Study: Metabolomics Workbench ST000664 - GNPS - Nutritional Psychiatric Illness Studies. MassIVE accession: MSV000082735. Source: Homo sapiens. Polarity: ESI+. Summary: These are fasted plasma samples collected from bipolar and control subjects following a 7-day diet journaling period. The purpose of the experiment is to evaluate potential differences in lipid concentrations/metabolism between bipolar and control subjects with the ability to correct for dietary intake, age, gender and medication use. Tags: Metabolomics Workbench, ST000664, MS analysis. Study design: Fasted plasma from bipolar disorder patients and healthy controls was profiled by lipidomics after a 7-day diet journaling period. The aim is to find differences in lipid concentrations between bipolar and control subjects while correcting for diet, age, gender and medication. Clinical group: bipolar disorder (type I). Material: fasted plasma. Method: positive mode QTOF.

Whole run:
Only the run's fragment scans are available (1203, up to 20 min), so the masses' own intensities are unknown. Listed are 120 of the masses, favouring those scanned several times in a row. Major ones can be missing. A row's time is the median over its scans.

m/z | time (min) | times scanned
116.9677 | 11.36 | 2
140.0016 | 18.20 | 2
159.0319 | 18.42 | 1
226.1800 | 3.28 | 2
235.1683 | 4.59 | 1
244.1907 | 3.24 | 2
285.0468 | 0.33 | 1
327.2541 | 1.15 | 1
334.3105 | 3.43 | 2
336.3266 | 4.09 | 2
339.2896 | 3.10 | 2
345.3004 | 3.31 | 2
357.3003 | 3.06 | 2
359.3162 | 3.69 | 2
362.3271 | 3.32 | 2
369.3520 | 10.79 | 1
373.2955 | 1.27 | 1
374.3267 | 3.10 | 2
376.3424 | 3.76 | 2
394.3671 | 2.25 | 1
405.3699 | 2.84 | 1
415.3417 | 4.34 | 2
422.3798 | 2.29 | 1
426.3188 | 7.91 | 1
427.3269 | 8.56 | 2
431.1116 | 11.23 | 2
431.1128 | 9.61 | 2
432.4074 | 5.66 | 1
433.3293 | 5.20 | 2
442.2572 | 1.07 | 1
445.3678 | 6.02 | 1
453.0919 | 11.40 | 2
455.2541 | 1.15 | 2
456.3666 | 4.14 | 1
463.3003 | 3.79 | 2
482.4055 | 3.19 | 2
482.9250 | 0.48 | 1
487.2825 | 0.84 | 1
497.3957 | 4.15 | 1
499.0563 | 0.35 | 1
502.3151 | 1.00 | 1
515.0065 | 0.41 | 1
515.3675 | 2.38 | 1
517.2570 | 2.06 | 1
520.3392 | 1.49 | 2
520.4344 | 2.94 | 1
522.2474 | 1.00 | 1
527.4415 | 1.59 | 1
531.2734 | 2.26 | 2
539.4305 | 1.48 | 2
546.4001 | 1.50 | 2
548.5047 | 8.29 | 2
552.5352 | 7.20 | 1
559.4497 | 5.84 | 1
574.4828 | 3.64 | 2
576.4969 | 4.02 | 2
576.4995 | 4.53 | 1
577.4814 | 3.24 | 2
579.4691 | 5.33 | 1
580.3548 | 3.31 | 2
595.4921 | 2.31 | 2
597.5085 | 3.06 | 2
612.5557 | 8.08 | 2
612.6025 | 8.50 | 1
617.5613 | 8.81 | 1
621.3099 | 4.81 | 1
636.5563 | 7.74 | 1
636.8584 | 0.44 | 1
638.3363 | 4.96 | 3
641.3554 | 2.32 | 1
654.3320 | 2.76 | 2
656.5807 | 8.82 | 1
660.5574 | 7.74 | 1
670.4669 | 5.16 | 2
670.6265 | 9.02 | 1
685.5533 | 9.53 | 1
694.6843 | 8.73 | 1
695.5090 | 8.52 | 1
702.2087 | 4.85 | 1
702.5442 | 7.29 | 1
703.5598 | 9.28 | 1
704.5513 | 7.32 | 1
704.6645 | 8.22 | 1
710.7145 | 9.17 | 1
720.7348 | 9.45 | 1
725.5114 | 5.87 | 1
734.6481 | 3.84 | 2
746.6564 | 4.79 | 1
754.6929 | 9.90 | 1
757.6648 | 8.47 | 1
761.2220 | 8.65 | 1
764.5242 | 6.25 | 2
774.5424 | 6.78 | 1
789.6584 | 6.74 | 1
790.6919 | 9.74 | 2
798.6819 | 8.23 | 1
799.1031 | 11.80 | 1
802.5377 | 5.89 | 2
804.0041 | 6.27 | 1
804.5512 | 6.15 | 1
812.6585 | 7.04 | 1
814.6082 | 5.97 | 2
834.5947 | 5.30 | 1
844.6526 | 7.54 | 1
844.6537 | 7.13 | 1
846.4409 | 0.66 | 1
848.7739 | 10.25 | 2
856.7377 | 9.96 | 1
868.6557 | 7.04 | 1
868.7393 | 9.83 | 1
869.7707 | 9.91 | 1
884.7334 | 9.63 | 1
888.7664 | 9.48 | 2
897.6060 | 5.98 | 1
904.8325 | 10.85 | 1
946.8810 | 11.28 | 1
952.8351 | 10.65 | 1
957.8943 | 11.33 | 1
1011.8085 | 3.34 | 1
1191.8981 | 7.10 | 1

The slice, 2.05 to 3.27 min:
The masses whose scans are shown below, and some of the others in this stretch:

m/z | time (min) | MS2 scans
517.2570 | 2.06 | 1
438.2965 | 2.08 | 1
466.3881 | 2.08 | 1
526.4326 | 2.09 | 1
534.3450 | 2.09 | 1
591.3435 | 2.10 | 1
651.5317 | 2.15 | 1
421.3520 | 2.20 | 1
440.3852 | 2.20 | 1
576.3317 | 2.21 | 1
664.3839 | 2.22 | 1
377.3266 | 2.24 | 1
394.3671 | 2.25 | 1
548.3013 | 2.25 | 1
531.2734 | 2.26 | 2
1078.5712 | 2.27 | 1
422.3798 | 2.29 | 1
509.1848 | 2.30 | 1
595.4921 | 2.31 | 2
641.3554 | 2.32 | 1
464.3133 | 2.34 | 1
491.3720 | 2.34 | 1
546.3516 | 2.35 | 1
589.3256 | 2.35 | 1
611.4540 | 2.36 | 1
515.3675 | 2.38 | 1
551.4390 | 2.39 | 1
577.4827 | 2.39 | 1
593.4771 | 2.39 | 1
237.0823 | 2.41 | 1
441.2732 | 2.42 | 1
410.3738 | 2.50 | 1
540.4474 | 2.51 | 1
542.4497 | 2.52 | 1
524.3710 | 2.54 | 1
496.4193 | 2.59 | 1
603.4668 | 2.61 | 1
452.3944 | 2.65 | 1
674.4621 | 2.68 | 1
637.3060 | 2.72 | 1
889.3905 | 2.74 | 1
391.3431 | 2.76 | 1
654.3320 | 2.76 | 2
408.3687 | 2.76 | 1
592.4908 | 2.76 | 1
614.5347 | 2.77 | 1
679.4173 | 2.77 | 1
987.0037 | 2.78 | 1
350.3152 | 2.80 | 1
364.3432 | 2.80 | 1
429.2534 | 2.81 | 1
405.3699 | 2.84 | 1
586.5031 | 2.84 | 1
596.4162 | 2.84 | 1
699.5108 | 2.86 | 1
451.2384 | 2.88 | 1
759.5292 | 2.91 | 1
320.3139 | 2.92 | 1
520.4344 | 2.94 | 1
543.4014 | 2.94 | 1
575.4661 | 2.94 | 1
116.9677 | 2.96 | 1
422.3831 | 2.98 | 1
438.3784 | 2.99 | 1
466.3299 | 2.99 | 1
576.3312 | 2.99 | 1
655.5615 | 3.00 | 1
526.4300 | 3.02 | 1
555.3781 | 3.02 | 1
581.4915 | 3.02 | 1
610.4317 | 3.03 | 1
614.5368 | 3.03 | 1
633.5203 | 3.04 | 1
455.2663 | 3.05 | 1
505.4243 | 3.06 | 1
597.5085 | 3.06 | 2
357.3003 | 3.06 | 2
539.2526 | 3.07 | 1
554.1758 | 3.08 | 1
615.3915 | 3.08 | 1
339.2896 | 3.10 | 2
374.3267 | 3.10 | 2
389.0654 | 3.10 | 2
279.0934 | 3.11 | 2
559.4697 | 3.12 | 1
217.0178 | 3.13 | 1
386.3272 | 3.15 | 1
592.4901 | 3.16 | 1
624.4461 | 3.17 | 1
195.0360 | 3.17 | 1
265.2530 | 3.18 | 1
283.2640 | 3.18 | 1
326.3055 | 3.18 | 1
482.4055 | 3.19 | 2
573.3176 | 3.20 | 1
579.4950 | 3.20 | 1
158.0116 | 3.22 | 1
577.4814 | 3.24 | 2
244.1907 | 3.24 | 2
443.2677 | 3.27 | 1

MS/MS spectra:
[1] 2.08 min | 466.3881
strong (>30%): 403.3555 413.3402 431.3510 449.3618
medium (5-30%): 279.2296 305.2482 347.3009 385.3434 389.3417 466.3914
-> The ion is C28H52NO4+. Estimated probability 1.00.
Annotated peaks: 305.2482 = C20H33O2+ loss of C8H19NO2; 389.3417 = C26H45O2+ loss of C2H7NO2; 403.3555 = C27H47O2+ loss of CH5NO2; 413.3402 = C28H45O2+ loss of 2 H2O + NH3; 431.3510 = C28H47O3+ loss of H2O + NH3; 449.3618 = C28H49O4+ loss of NH3; 466.3914 = C28H52NO4+ (precursor)

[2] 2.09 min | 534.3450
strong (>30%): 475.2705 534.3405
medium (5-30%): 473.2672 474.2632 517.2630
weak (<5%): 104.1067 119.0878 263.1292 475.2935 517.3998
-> Precursor loses C3H9N to 475.2705. Small ions: 104.1067 C5H14NO+.

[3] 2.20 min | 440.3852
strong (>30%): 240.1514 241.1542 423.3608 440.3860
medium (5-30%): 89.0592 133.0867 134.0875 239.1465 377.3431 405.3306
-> Precursor loses NH3 to 423.3608. Small ions: 133.0867 C6H13O3+, 89.0592 C4H9O2+. Possible markers: 133.0867 (polyethylene glycol unit), 89.0592 (polyethylene glycol unit).

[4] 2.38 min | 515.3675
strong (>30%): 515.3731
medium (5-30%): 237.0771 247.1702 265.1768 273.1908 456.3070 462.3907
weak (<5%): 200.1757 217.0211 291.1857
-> Tentative composition C30H52NaO5+. A better scan would help confirm this. Estimated probability 0.69.
Annotated peaks: 247.1702 = C16H23O2+; 265.1768 = C14H26NaO3+; 515.3731 = C30H52NaO5+ (precursor)

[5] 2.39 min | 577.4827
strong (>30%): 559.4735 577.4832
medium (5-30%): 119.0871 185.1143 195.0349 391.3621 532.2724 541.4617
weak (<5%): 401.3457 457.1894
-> Tentative composition C36H65O5+. A better scan would help confirm this.

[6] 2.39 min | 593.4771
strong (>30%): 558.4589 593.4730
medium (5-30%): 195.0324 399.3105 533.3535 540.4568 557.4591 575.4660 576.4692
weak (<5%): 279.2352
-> Precursor loses H2O to 575.4660, 2 H2O to 557.4591.

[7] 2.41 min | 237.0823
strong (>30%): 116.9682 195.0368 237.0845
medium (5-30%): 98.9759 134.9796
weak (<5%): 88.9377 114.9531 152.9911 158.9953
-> Likely inorganic or metal-containing ion. Estimated probability 0.93.

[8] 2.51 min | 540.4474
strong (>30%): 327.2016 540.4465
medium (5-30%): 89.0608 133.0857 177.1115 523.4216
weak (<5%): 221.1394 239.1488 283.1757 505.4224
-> Likely formula C28H58O8 ([M+NH4]+, ion C28H62NO8+). Estimated probability 0.87.
Annotated peaks: 283.1757 = C12H27O7+; 327.2016 = C14H31O8+; 523.4216 = C28H59O8+ loss of NH3; 540.4465 = C28H62NO8+ (precursor)
Candidates for C28H58O8 [M+NH4]+, with the chance of each: 26% CCCCCCCCCCCCCCOCCOCCOCCOCCOCCOCCOCCO; 6% CCCCCCCCCCCCC(C)OCCOCCOCCOCCOCCOCCOCCO (in silico); 68% something else

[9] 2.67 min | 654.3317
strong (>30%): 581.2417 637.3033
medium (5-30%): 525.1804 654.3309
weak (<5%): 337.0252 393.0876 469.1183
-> Tentatively CC(C)(C)c1ccc(OP2(=O)OCC3(CO2)COP(=O)(Oc2ccc(C(C)(C)C)cc2C(C)(C)C)OC3)c(C(C)(C)C)c1 (C33H50O8P2, [M+NH4]+). Estimated probability 0.63.
Annotated peaks: 393.0876 = C15H23O8P2+; 525.1804 = C25H35O8P2+ loss of C8H19N; 581.2417 = C29H43O8P2+ loss of C4H11N; 637.3033 = C33H51O8P2+ loss of NH3; 654.3309 = C33H54NO8P2+ (precursor)
Candidates for C33H50O8P2 [M+NH4]+, with the chance of each: 63% CC(C)(C)c1ccc(OP2(=O)OCC3(CO2)COP(=O)(Oc2ccc(C(C)(C)C)cc2C(C)(C)C)OC3)c(C(C)(C)C)c1; 37% something else

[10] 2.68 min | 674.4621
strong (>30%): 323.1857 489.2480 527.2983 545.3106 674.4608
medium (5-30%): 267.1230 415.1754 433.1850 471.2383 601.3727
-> [M+NH4]+ of C39H60O8, probably CC(C)(C)c1cc(CCC(=O)OCC(CO)(CO)COC(=O)CCc2cc(C(C)(C)C)c(O)c(C(C)(C)C)c2)cc(C(C)(C)C)c1O. Estimated probability 0.71. Class: Benzene and substituted derivatives.
Annotated peaks: 267.1230 = C14H19O5+; 323.1857 = C18H27O5+; 433.1850 = C23H29O8+; 489.2480 = C27H37O8+ loss of C12H27N; 545.3106 = C31H45O8+ loss of C8H19N; 601.3727 = C35H53O8+ loss of C4H11N; 674.4608 = C39H64NO8+ (precursor)
Candidates for C39H60O8 [M+NH4]+, with the chance of each: 71% CC(C)(C)c1cc(CCC(=O)OCC(CO)(CO)COC(=O)CCc2cc(C(C)(C)C)c(O)c(C(C)(C)C)c2)cc(C(C)(C)C)c1O; 29% something else

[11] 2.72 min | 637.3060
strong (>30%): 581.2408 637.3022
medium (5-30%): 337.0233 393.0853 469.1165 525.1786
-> Appears at about the same time as scan 9, and together they fit one molecule, C33H50O8P2, as [M+NH4]+ there and [M+H]+ here. That would make the ion C33H51O8P2+.
Annotated peaks: 337.0233 = C11H15O8P2+; 393.0853 = C15H23O8P2+; 469.1165 = C21H27O8P2+ loss of C12H24; 525.1786 = C25H35O8P2+ loss of C8H16; 581.2408 = C29H43O8P2+ loss of C4H8; 637.3022 = C33H51O8P2+ (precursor)

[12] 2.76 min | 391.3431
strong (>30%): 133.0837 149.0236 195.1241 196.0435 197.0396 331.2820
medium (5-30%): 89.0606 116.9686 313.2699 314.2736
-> Tentative composition C22H47O5+. Another ion of the same compound would help confirm this.

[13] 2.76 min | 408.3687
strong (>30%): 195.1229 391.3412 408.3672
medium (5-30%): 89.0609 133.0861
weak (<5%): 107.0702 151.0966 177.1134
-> Tentatively 2-[2-[2-(2-tetradecoxyethoxy)ethoxy]ethoxy]ethanol, CCCCCCCCCCCCCCOCCOCCOCCOCCO or a related isomer (C22H46O5, [M+NH4]+). Estimated probability 0.51. Class: Organooxygen compounds.
Annotated peaks: 195.1229 = C8H19O5+; 391.3412 = C22H47O5+ loss of NH3; 408.3672 = C22H50NO5+ (precursor)

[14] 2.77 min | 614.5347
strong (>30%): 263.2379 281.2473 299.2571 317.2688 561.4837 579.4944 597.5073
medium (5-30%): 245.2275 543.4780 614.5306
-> Likely formula C36H68O6 ([M+NH4]+, ion C36H72NO6+). Estimated probability 0.89.
Annotated peaks: 245.2275 = C18H29+; 263.2379 = C18H31O+; 281.2473 = C18H33O2+; 299.2571 = C18H35O3+; 317.2688 = C18H37O4+; 543.4780 = C36H63O3+; 597.5073 = C36H69O6+ loss of NH3; 614.5306 = C36H72NO6+ (precursor)

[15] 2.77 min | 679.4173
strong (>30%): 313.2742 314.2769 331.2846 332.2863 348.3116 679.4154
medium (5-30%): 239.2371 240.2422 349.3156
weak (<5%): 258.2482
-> Tentative composition C39H60NaO8+. Another ion of the same compound would help confirm this.

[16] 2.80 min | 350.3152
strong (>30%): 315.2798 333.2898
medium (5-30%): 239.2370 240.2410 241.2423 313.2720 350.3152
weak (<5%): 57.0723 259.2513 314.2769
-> Precursor loses NH3 to 333.2898, H2O + NH3 to 315.2798. Candidate ion formulas, none certain: C21H40N3O+, score 0.90; C19H41N3NaO+, score 0.10. The first would be C21H39N3O as [M+H]+. Assuming C21H40N3O+: assigned product ions: 333.2898 C21H37N2O+, 315.2798 C21H35N2+, 239.2370 C16H31O+.

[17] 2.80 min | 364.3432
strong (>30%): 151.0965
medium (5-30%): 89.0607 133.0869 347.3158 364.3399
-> Tentatively 2-[2-(2-tetradecoxyethoxy)ethoxy]ethanol, CCCCCCCCCCCCCCOCCOCCOCCO or a related isomer (C20H42O4, [M+NH4]+). Estimated probability 0.59. Class: Organooxygen compounds.
Annotated peaks: 151.0965 = C6H15O4+; 347.3158 = C20H43O4+ loss of NH3; 364.3399 = C20H46NO4+ (precursor)

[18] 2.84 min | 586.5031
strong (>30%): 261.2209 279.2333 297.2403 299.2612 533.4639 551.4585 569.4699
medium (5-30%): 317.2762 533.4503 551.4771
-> Tentative composition C34H68NO6+. A better scan would help confirm this.

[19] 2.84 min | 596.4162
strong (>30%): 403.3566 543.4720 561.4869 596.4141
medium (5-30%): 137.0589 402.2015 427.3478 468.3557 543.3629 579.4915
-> Tentative composition C33H58NO8+. A better scan would help confirm this.

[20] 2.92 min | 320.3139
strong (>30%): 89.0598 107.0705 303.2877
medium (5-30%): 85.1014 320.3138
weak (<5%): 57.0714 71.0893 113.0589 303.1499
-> Tentatively 2-(2-tetradecoxyethoxy)ethanol, CCCCCCCCCCCCCCOCCOCCO or a related isomer (C18H38O3, [M+NH4]+). Estimated probability 0.62.
Annotated peaks: 85.1014 = C6H13+; 107.0705 = C4H11O3+; 320.3138 = C18H42NO3+ (precursor)

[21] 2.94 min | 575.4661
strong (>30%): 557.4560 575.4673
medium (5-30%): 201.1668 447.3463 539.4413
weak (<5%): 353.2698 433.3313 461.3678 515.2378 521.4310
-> Likely formula C36H62O5 ([M+H]+, ion C36H63O5+). Estimated probability 0.77.
Annotated peaks: 353.2698 = C21H37O4+; 433.3313 = C27H45O4+ loss of C9H18O; 447.3463 = C28H47O4+ loss of C8H16O; 557.4560 = C36H61O4+ loss of H2O; 575.4673 = C36H63O5+ (precursor)

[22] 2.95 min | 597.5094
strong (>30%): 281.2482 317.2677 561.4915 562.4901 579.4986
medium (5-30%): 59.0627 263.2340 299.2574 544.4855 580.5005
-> Tentative composition C36H69O6+. Estimated probability 0.64.
Annotated peaks: 281.2482 = C18H33O2+; 299.2574 = C18H35O3+; 317.2677 = C18H37O4+; 544.4855 = C36H64O3+•; 561.4915 = C36H65O4+ loss of 2 H2O; 579.4986 = C36H67O5+ loss of H2O

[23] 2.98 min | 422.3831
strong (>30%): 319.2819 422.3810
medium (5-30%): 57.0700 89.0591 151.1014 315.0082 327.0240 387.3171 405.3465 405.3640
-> The ion is C23H52NO5+. A better scan would help confirm this.

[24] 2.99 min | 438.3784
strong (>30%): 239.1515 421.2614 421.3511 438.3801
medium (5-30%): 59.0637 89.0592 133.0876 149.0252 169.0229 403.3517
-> Likely formula C23H48O6 ([M+NH4]+, ion C23H52NO6+).

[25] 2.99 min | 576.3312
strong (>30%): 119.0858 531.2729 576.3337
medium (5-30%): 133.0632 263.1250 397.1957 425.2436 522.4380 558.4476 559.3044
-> Precursor loses C2H7N to 531.2729. Small ions: 119.0858 C9H11+.

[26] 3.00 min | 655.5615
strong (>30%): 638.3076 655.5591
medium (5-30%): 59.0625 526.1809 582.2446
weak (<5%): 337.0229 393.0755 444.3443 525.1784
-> Tentative composition C38H75N2O6+. Another ion of the same compound would help confirm this.

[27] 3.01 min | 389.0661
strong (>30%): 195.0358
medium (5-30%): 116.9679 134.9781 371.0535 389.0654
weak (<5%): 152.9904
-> Possibly a dimer of the ion at 195.0358.

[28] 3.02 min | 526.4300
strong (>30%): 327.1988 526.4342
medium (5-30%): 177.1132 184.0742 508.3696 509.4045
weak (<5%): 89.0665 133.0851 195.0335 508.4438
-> The ion is C27H60NO8+. A better scan would help confirm this.

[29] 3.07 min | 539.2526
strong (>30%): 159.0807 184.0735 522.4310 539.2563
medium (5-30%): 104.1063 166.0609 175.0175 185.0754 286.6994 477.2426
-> Small ions: 104.1063 C5H14NO+. Possible markers: 104.1063 (choline).

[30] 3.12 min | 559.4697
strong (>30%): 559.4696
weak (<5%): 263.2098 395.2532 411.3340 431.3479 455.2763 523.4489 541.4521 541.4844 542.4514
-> Precursor loses 2 H2O to 523.4489.

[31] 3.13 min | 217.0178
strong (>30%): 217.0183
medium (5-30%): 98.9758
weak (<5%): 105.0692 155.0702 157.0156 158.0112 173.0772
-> Probably not a sample metabolite as such: iron adduct ion, FeC10H11NO+. Estimated probability 0.55.

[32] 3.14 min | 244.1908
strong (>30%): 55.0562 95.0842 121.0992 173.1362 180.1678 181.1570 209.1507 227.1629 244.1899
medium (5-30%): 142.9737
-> The ion is C13H26NO3+.

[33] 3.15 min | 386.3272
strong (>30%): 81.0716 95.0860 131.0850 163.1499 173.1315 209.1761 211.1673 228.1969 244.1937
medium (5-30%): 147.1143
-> Tentative composition C22H44NO4+. A better scan would help confirm this.

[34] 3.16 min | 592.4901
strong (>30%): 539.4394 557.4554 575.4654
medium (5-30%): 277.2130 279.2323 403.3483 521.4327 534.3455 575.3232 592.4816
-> Tentative composition C36H66NO5+. A better scan would help confirm this. Estimated probability 0.69.
Annotated peaks: 279.2323 = C18H31O2+; 557.4554 = C36H61O4+ loss of H2O + NH3; 575.4654 = C36H63O5+ loss of NH3

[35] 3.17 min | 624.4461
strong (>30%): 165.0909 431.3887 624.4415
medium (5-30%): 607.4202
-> Precursor loses NH3 to 607.4202. Candidate ion formulas, none certain: C35H62NO8+, score 0.84. The first would be C35H58O8 as [M+NH4]+. Assuming C35H62NO8+: fragments: 607.4202 C35H59O8+, 431.3887 C29H51O2+, 165.0909 C10H13O2+.

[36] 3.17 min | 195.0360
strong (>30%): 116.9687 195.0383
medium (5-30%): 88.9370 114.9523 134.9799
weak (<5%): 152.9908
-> Likely inorganic or metal-containing ion. Estimated probability 0.80.

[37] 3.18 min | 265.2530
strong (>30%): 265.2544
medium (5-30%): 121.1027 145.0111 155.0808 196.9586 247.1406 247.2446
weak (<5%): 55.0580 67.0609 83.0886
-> The ion is C18H33O+. A better scan would help confirm this.

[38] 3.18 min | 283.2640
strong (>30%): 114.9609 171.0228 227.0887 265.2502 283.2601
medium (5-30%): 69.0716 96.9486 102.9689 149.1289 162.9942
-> No confident match or formula.

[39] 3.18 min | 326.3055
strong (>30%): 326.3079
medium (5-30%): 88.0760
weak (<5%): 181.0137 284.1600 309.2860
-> The ion is C20H40NO2+. Estimated probability 0.99.
Annotated peaks: 88.0760 = C4H10NO+; 326.3079 = C20H40NO2+ (precursor)

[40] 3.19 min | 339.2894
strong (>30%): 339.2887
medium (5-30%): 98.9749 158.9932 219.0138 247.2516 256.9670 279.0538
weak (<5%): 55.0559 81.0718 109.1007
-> The ion is C21H39O3+. A better scan would help confirm this.

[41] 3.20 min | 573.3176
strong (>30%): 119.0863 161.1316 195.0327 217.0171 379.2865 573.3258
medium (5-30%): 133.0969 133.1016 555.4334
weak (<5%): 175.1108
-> Small ions: 133.1016 C10H13+, 133.0969 C5H13N2O2+, 119.0863 C9H11+.

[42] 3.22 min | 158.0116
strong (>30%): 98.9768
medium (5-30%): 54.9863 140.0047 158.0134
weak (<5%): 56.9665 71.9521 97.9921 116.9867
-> Likely inorganic or metal-containing ion. Estimated probability 0.80.

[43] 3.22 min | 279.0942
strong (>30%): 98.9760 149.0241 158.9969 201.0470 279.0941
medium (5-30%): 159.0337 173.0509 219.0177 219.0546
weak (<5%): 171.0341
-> [M+H]+ of C18H15OP: Triphenylphosphine oxide, O=P(c1ccccc1)(c1ccccc1)c1ccccc1, or an isomer much like it.

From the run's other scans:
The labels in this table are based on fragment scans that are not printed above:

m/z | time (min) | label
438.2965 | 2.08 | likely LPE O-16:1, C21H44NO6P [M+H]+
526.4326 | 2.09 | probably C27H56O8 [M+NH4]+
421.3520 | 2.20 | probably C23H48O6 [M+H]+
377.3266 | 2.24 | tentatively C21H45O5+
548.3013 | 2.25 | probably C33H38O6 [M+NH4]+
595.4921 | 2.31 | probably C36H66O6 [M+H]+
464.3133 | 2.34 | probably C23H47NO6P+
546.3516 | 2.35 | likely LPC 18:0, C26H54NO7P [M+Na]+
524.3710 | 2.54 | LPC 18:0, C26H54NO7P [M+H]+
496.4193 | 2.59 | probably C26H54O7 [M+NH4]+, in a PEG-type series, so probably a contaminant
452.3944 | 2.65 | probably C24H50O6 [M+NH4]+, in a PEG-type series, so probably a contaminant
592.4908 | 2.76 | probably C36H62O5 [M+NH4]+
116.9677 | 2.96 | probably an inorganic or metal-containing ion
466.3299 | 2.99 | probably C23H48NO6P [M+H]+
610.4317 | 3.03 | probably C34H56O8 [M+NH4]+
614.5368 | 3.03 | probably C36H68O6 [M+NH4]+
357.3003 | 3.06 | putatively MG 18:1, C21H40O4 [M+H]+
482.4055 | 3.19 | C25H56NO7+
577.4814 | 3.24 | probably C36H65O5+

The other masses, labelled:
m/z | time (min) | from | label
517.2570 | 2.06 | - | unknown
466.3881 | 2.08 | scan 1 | C28H52NO4+
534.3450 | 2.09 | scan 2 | unknown
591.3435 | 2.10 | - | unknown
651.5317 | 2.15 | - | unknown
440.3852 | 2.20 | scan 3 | unknown
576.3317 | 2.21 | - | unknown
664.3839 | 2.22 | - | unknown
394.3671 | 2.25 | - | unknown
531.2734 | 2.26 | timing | probably [M+H]+ of the molecule that gives 548.3013 (C33H38O6)
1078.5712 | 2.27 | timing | probably [2M+NH4]+ of the molecule that gives 548.3013 (C33H38O6)
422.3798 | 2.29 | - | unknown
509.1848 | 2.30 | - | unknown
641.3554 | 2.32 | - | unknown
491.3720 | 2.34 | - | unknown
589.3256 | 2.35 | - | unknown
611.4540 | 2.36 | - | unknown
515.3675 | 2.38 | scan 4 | tentatively C30H52NaO5+
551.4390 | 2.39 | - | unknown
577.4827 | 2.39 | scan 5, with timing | probably [M+H-H2O]+ of the molecule that gives 595.4921 (C36H66O6)
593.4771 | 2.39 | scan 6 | unknown
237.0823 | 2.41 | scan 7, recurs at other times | probably an inorganic or metal-containing ion (perhaps background, or a peak's tail)
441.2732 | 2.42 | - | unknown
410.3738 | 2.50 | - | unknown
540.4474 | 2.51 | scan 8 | probably C28H58O8 [M+NH4]+, in a PEG-type series, so probably a contaminant
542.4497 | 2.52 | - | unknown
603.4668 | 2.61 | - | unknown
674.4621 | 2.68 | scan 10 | likely CC(C)(C)c1cc(CCC(=O)OCC(CO)(CO)COC(=O)CCc2cc(C(C)(C)C)c(O)c(C(C)(C)C)c2)cc(C(C)(C)C)c1O, C39H60O8 [M+NH4]+, usually a lab contaminant
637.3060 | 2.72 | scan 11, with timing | probably [M+H]+ of the molecule that gives 654.3320 (C33H50O8P2), usually a lab contaminant
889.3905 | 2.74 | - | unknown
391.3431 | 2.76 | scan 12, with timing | probably [M+H]+ of the molecule that gives 408.3687 (C22H46O5), usually a lab contaminant
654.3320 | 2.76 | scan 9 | tentatively CC(C)(C)c1ccc(OP2(=O)OCC3(CO2)COP(=O)(Oc2ccc(C(C)(C)C)cc2C(C)(C)C)OC3)c(C(C)(C)C)c1, C33H50O8P2 [M+NH4]+, usually a lab contaminant
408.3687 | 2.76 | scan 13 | tentatively 2-[2-[2-(2-tetradecoxyethoxy)ethoxy]ethoxy]ethanol or an isomer, C22H46O5 [M+NH4]+, usually a lab contaminant
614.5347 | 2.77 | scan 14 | probably C36H68O6 [M+NH4]+
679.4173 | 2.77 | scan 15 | tentatively C39H60NaO8+
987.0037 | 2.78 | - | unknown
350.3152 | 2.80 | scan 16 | unknown
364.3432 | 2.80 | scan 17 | tentatively 2-[2-(2-tetradecoxyethoxy)ethoxy]ethanol or an isomer, C20H42O4 [M+NH4]+, usually a lab contaminant
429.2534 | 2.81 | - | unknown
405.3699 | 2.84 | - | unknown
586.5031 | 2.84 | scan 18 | tentatively C34H68NO6+
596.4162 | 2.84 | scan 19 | tentatively C33H58NO8+
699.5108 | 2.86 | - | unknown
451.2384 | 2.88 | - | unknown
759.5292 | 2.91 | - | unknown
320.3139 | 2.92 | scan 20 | tentatively 2-(2-tetradecoxyethoxy)ethanol or an isomer, C18H38O3 [M+NH4]+, usually a lab contaminant
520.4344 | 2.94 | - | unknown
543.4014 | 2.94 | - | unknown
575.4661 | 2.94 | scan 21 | probably C36H62O5 [M+H]+
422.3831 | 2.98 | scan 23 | probably C23H52NO5+
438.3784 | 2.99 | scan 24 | probably C23H48O6 [M+NH4]+
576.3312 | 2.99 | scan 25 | unknown
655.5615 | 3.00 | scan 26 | tentatively C38H75N2O6+
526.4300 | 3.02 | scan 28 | probably C27H60NO8+
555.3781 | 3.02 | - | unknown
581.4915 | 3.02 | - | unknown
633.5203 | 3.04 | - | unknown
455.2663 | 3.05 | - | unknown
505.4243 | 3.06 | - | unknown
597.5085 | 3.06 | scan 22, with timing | probably [M+H]+ of the molecule that gives 614.5368 (C36H68O6)
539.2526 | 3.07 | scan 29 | unknown
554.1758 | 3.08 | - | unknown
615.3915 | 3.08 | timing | probably [M+Na]+ of the molecule that gives 610.4317 (C34H56O8)
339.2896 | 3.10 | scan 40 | probably C21H39O3+
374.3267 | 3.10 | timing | probably [M+NH4]+ of the molecule that gives 357.3003 (putatively MG 18:1)
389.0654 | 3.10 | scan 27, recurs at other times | unknown (perhaps background, or a peak's tail)
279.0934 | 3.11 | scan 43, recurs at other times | likely Triphenylphosphine oxide or an isomer, C18H15OP [M+H]+, usually a lab contaminant (perhaps background, or a peak's tail)
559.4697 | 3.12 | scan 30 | unknown
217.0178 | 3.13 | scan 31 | probably an iron adduct ion
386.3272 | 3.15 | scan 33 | tentatively C22H44NO4+
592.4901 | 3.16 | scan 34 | tentatively C36H66NO5+
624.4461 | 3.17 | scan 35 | unknown
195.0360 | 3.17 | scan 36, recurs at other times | probably an inorganic or metal-containing ion (perhaps background, or a peak's tail)
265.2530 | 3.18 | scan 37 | probably C18H33O+
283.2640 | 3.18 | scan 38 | unknown
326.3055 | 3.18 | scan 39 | C20H40NO2+
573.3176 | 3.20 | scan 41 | unknown
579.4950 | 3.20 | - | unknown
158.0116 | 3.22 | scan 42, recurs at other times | probably an inorganic or metal-containing ion (perhaps background, or a peak's tail)
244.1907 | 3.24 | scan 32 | probably C13H26NO3+
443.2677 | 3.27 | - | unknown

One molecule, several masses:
- At 2.25 min, 3 masses probably come from one molecule, C33H38O6: 548.3013 [M+NH4]+, 531.2734 [M+H]+ and 1078.5712 [2M+NH4]+.
- At 2.31 min, 2 masses probably come from one molecule, C36H66O6: 595.4921 [M+H]+ and 577.4827 [M+H-H2O]+.
- At 2.76 min, 2 masses probably come from one molecule, tentatively CC(C)(C)c1ccc(OP2(=O)OCC3(CO2)COP(=O)(Oc2ccc(C(C)(C)C)cc2C(C)(C)C)OC3)c(C(C)(C)C)c1 (C33H50O8P2), usually a lab contaminant: 654.3320 [M+NH4]+ and 637.3060 [M+H]+.
- At 2.76 min, 2 masses probably come from one molecule, tentatively 2-[2-[2-(2-tetradecoxyethoxy)ethoxy]ethoxy]ethanol or an isomer (C22H46O5), usually a lab contaminant: 408.3687 [M+NH4]+ and 391.3431 [M+H]+.
- At 3.03 min, 2 masses probably come from one molecule, C34H56O8: 610.4317 [M+NH4]+ and 615.3915 [M+Na]+.
- At 3.03 min, 2 masses probably come from one molecule, C36H68O6: 614.5368 [M+NH4]+ and 597.5085 [M+H]+.
- At 3.06 min, 2 masses probably come from one molecule, putatively MG 18:1 (C21H40O4): 357.3003 [M+H]+ and 374.3267 [M+NH4]+.